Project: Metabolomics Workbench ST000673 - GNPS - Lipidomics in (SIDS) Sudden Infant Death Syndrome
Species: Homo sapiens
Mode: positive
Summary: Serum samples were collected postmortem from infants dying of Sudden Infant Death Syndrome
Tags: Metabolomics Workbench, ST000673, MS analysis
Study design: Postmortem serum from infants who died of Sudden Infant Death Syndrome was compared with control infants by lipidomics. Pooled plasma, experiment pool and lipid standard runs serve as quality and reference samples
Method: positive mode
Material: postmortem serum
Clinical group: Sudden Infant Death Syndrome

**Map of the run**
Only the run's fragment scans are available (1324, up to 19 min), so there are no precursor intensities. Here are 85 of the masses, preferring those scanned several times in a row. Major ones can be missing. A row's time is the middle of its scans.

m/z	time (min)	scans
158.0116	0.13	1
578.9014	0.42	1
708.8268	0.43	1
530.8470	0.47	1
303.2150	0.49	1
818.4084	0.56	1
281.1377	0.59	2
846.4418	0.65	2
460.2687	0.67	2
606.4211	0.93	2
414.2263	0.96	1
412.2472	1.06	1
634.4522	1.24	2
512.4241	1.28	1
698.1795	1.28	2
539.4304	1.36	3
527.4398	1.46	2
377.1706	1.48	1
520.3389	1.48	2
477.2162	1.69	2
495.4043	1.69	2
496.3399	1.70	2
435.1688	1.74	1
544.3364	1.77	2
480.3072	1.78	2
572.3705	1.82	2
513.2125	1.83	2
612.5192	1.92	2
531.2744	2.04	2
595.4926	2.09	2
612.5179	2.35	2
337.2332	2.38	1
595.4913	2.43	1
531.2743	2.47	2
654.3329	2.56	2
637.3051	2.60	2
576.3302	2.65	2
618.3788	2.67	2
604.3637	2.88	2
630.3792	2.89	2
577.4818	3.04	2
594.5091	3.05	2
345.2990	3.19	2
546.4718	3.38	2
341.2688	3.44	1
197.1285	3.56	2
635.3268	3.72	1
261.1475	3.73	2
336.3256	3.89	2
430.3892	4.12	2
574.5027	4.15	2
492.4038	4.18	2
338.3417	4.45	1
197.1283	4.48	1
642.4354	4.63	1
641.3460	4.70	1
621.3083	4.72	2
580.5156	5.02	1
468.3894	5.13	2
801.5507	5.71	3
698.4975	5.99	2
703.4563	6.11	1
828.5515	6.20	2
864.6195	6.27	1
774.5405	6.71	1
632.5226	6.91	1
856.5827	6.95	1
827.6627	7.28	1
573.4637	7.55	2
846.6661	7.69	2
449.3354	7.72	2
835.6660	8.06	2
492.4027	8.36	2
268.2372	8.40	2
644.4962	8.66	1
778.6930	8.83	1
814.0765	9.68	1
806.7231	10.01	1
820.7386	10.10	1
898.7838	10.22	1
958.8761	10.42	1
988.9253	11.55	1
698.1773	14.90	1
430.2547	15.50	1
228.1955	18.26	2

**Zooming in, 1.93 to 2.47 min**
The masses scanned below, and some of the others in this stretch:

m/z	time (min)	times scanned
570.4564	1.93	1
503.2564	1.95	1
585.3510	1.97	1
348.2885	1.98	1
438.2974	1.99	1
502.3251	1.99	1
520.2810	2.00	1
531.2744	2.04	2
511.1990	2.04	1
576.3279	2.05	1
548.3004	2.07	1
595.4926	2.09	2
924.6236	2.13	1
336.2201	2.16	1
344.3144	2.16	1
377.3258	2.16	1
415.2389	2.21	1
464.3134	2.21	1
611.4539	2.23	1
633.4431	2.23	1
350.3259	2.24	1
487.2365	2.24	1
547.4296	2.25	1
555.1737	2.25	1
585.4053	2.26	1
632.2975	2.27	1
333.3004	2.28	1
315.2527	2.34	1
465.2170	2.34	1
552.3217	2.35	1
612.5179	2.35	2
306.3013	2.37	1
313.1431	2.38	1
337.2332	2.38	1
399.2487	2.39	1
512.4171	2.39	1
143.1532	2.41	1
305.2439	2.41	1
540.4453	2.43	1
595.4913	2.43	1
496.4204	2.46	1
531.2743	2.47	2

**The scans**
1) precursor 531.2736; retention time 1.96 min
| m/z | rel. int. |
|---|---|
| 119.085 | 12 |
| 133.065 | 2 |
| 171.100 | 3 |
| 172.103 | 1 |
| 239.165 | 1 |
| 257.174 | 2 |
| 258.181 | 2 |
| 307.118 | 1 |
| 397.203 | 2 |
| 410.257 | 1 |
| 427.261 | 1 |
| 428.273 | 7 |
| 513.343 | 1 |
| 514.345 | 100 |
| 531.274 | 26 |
Best ion formula, uncertain: C33H39O6+. This ion alone may not settle the call.

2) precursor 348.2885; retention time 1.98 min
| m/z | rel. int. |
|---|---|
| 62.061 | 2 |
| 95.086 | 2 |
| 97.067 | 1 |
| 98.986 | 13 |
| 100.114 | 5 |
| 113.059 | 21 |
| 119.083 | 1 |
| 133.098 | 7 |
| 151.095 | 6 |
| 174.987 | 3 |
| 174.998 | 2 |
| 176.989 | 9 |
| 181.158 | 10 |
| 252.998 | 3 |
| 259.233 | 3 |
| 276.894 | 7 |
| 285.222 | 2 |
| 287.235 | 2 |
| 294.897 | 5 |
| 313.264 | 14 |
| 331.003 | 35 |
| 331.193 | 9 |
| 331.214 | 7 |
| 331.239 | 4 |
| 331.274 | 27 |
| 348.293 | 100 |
Best ion formula, uncertain: C22H38NO2+.

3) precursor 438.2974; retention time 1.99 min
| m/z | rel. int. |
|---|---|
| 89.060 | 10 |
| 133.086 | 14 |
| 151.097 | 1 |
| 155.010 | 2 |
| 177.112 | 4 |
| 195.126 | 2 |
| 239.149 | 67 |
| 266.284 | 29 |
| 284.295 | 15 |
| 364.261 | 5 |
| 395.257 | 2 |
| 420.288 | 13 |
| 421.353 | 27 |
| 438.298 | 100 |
Best ion formula, uncertain: C21H45NO6P+.

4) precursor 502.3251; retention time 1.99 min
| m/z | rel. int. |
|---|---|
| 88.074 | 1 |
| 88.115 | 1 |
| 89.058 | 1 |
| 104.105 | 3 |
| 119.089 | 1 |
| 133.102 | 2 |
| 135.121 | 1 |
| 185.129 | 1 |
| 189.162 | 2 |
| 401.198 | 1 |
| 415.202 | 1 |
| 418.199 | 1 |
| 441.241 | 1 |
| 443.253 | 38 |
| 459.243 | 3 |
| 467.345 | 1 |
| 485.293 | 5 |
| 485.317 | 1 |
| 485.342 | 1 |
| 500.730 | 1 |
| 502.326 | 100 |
Best ion formula, uncertain: C23H44N5O7+. The call may need more than this one scan. Estimated probability 0.54.
Fragment ions: 502.326 C23H44N5O7+ (precursor) | 443.253 C20H35N4O7+ loss of C3H9N | 133.102 C10H13+

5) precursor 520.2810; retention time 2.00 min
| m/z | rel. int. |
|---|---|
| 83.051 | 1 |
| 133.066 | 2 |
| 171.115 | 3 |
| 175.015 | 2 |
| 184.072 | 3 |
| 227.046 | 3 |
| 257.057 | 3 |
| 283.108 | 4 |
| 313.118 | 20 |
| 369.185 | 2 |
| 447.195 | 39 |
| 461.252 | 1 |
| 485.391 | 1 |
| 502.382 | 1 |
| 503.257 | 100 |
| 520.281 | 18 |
Mass differences fit NH3 to 503.257.

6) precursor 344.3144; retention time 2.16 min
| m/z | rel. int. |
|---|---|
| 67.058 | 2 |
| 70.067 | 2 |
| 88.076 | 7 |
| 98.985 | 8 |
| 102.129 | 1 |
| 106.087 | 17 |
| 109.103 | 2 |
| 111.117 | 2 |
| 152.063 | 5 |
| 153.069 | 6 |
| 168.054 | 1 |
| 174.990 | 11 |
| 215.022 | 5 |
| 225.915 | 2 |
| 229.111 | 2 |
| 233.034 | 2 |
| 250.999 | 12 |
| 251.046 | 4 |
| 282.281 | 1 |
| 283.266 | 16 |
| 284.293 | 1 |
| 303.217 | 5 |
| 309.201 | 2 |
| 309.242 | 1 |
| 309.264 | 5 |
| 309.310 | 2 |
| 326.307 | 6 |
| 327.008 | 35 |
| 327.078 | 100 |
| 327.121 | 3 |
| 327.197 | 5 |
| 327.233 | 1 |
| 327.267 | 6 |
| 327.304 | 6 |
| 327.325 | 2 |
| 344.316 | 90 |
The ion is C20H42NO3+. Much of the strong signal is not assigned to this ion.

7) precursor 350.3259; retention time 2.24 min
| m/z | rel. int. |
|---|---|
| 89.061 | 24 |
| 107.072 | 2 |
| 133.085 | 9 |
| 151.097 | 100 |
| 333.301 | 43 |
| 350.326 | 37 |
[M+NH4]+ of C19H40O4; a weak lead is 2-[2-(2-tridecoxyethoxy)ethoxy]ethanol, CCCCCCCCCCCCCOCCOCCOCCO or something close to it. Estimated probability 0.51. Likely class: Organooxygen compounds.
Fragment ions: 350.326 C19H44NO4+ (precursor) | 333.301 C19H41O4+ loss of NH3 | 151.097 C6H15O4+ loss of C13H29N

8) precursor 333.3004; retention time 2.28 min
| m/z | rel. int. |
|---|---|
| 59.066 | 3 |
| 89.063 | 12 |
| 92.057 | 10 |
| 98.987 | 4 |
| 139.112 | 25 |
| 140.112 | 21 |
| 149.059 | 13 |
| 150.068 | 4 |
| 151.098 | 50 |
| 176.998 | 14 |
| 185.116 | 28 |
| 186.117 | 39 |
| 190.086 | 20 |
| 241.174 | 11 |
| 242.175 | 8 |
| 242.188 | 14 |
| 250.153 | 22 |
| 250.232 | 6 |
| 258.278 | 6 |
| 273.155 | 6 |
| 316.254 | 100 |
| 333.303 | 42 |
Elutes with scan 7, and the two masses fit one molecule, C19H40O4, as [M+NH4]+ there and [M+H]+ here. That would make the ion C19H41O4+.

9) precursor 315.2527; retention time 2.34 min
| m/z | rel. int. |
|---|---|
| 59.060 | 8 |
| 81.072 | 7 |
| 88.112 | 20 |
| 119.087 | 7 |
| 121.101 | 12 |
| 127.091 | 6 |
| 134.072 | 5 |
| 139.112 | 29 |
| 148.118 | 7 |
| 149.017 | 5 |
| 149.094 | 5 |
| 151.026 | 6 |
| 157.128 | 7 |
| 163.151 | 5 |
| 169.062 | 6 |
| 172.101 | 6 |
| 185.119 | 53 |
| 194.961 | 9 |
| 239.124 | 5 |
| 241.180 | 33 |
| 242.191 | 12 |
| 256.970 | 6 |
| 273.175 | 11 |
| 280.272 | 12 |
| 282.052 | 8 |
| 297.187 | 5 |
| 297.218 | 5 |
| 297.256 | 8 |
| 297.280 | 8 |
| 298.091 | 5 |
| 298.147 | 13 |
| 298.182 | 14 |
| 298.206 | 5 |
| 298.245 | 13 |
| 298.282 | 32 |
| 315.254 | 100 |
The ion is C18H35O4+.

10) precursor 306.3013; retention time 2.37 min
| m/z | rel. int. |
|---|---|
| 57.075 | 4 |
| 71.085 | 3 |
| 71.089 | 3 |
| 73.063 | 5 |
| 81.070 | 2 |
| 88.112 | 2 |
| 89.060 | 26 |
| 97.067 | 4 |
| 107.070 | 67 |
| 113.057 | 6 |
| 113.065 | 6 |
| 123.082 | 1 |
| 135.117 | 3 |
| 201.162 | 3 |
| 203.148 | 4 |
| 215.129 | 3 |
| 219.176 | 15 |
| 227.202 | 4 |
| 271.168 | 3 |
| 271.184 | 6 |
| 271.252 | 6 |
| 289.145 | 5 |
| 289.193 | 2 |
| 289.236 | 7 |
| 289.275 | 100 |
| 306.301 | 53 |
Mass differences fit NH3 to 289.275. Fragments with one fitting formula: 107.070 C4H11O3+, 89.060 C4H9O2+. Often a marker: 89.060 (polyethylene glycol unit); isomers are possible.

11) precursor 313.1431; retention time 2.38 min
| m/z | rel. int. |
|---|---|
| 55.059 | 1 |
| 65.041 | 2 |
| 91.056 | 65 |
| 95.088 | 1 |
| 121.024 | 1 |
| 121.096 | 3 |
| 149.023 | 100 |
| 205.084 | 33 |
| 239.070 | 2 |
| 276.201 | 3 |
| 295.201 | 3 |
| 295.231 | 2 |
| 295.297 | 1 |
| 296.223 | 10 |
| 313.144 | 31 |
Likely Benzyl butyl phthalate, CCCCOC(=O)c1ccccc1C(=O)OCc1ccccc1 or a close isomer (C19H20O4, [M+H]+). Estimated probability 0.82. Likely class: Benzene and substituted derivatives. A better scan would help confirm this.
Fragment ions: 313.144 C19H21O4+ (precursor) | 149.023 C8H5O3+ loss of C11H16O

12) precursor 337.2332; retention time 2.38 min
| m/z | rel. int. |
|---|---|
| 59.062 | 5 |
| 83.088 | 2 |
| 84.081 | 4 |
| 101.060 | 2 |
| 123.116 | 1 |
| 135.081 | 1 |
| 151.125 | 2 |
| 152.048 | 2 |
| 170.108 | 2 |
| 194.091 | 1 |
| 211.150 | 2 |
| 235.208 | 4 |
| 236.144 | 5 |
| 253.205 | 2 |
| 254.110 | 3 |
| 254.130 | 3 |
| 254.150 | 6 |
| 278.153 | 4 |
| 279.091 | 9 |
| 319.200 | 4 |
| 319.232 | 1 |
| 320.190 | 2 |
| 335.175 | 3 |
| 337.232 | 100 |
Fragments with one fitting formula: 135.081 C9H11O+, 101.060 C5H9O2+, 84.081 C5H10N+. Often a marker: 84.081 (lysine or pipecolate immonium); isomers are possible.

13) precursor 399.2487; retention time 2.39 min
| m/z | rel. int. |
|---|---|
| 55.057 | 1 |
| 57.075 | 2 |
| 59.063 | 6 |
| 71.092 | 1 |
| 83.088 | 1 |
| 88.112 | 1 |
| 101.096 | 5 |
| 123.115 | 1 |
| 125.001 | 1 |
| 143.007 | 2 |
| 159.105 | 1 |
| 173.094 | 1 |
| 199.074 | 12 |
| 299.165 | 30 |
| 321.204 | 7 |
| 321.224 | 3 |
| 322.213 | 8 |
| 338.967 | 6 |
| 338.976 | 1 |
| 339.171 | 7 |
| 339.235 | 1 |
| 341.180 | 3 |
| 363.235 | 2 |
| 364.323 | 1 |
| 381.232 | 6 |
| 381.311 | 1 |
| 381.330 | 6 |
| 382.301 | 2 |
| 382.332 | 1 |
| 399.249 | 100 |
Best ion formula, uncertain: C18H40O7P+.

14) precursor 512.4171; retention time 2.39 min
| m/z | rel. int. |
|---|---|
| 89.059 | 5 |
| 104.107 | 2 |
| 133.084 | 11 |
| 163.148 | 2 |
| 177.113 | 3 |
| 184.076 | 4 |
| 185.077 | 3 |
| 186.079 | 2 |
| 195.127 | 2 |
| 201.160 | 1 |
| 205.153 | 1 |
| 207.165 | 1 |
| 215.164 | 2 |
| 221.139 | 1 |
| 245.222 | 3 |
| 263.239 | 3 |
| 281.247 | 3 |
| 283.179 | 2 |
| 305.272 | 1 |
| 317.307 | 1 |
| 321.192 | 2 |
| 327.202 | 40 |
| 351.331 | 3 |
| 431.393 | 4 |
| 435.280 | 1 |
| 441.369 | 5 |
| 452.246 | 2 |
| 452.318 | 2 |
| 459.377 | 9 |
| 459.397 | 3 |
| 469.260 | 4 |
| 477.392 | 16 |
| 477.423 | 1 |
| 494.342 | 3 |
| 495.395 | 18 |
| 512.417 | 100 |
Best ion formula, uncertain: C26H58NO8+. A better scan would help confirm this.

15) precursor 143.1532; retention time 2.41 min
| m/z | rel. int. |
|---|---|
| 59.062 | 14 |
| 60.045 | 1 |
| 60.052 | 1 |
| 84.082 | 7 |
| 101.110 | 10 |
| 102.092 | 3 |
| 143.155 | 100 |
Best ion formula, uncertain: C8H19N2+. The call may need more than this one scan.

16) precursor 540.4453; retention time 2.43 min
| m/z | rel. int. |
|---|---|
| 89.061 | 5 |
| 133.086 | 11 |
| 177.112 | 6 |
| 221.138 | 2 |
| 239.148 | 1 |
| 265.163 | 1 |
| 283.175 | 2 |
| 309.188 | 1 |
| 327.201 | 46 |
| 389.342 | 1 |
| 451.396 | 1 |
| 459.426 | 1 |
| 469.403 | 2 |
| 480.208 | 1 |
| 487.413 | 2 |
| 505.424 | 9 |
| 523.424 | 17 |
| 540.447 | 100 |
Ion C28H62NO8+, likely [M+NH4]+ of C28H58O8; structure open. Estimated probability 0.86.
Possible structures for C28H58O8 [M+NH4]+ (probability): 26% CCCCCCCCCCCCCCOCCOCCOCCOCCOCCOCCOCCO | 6% CCCCCCCCCCCCC(C)OCCOCCOCCOCCOCCOCCOCCO (in silico) | 68% something else
Fragment ions: 540.447 C28H62NO8+ (precursor) | 523.424 C28H59O8+ loss of NH3 | 327.201 C14H31O8+ | 283.175 C12H27O7+

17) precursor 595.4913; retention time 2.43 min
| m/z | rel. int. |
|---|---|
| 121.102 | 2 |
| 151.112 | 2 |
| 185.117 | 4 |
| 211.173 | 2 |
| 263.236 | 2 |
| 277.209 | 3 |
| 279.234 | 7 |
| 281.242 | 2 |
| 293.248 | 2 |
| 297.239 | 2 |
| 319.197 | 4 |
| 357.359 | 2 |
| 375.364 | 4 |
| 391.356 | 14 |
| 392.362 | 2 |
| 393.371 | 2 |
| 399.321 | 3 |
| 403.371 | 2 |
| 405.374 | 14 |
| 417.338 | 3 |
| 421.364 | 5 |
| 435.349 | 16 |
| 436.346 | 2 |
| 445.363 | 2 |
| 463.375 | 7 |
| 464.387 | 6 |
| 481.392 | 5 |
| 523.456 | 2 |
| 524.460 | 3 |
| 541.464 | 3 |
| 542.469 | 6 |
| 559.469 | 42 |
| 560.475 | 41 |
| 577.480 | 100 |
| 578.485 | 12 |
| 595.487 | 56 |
Ion C36H67O6+, likely [M+H]+ of C36H66O6; structure open. Estimated probability 0.86.
Fragment ions: 595.487 C36H67O6+ (precursor) | 577.480 C36H65O5+ loss of H2O | 481.392 C29H53O5+ loss of C7H14O | 435.349 C27H47O4+ loss of C9H20O2 | 405.374 C27H49O2+ loss of C9H18O4 | 391.356 C26H47O2+ | 279.234 C18H31O2+

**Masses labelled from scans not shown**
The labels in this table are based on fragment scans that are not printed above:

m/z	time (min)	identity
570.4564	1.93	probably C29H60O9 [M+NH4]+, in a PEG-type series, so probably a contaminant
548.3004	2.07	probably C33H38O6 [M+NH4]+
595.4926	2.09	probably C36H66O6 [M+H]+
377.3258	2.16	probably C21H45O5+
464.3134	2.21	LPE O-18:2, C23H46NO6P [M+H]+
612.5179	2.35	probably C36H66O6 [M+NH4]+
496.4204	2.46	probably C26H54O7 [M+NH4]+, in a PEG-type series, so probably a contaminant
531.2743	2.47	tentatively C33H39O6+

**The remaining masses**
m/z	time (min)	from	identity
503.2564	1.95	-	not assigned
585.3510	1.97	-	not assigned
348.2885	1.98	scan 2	tentatively C22H38NO2+
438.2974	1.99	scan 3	tentatively C21H45NO6P+
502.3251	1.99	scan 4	tentatively C23H44N5O7+
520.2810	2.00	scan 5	not assigned
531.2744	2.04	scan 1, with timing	probably [M+H]+ of the molecule that gives 548.3004 (C33H38O6)
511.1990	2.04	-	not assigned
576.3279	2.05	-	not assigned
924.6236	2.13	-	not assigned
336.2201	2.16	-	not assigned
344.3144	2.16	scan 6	probably C20H42NO3+ (the spectrum may be mixed)
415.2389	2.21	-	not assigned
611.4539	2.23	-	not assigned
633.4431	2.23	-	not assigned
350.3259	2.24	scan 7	tentatively 2-[2-(2-tridecoxyethoxy)ethoxy]ethanol or an isomer, C19H40O4 [M+NH4]+, usually a lab contaminant
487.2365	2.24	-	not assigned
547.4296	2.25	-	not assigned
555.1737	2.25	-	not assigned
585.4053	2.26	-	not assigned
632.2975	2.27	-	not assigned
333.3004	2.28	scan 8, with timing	probably [M+H]+ of the molecule that gives 350.3259 (tentatively 2-[2-(2-tridecoxyethoxy)ethoxy]ethanol or an isomer), usually a lab contaminant
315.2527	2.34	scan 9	probably C18H35O4+
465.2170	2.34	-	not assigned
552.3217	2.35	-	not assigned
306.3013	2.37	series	likely an ethoxylated polymer, in a series with steps of C2H4O
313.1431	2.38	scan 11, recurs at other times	likely Benzyl butyl phthalate or an isomer, C19H20O4 [M+H]+, usually a lab contaminant (perhaps background, or a peak's tail)
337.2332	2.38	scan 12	not assigned
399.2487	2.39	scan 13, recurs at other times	tentatively C18H40O7P+ (perhaps background, or a peak's tail)
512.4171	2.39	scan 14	tentatively C26H58NO8+
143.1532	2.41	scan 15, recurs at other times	tentatively C8H19N2+ (perhaps background, or a peak's tail)
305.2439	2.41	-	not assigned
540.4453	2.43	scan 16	probably C28H58O8 [M+NH4]+, in a PEG-type series, so probably a contaminant
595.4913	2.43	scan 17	probably C36H66O6 [M+H]+

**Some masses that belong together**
- At 2.07 min, 2 masses probably come from one molecule, C33H38O6: 548.3004 [M+NH4]+ and 531.2744 [M+H]+.
- At 2.24 min, 2 masses probably come from one molecule, tentatively 2-[2-(2-tridecoxyethoxy)ethoxy]ethanol or an isomer (C19H40O4), usually a lab contaminant: 350.3259 [M+NH4]+ and 333.3004 [M+H]+.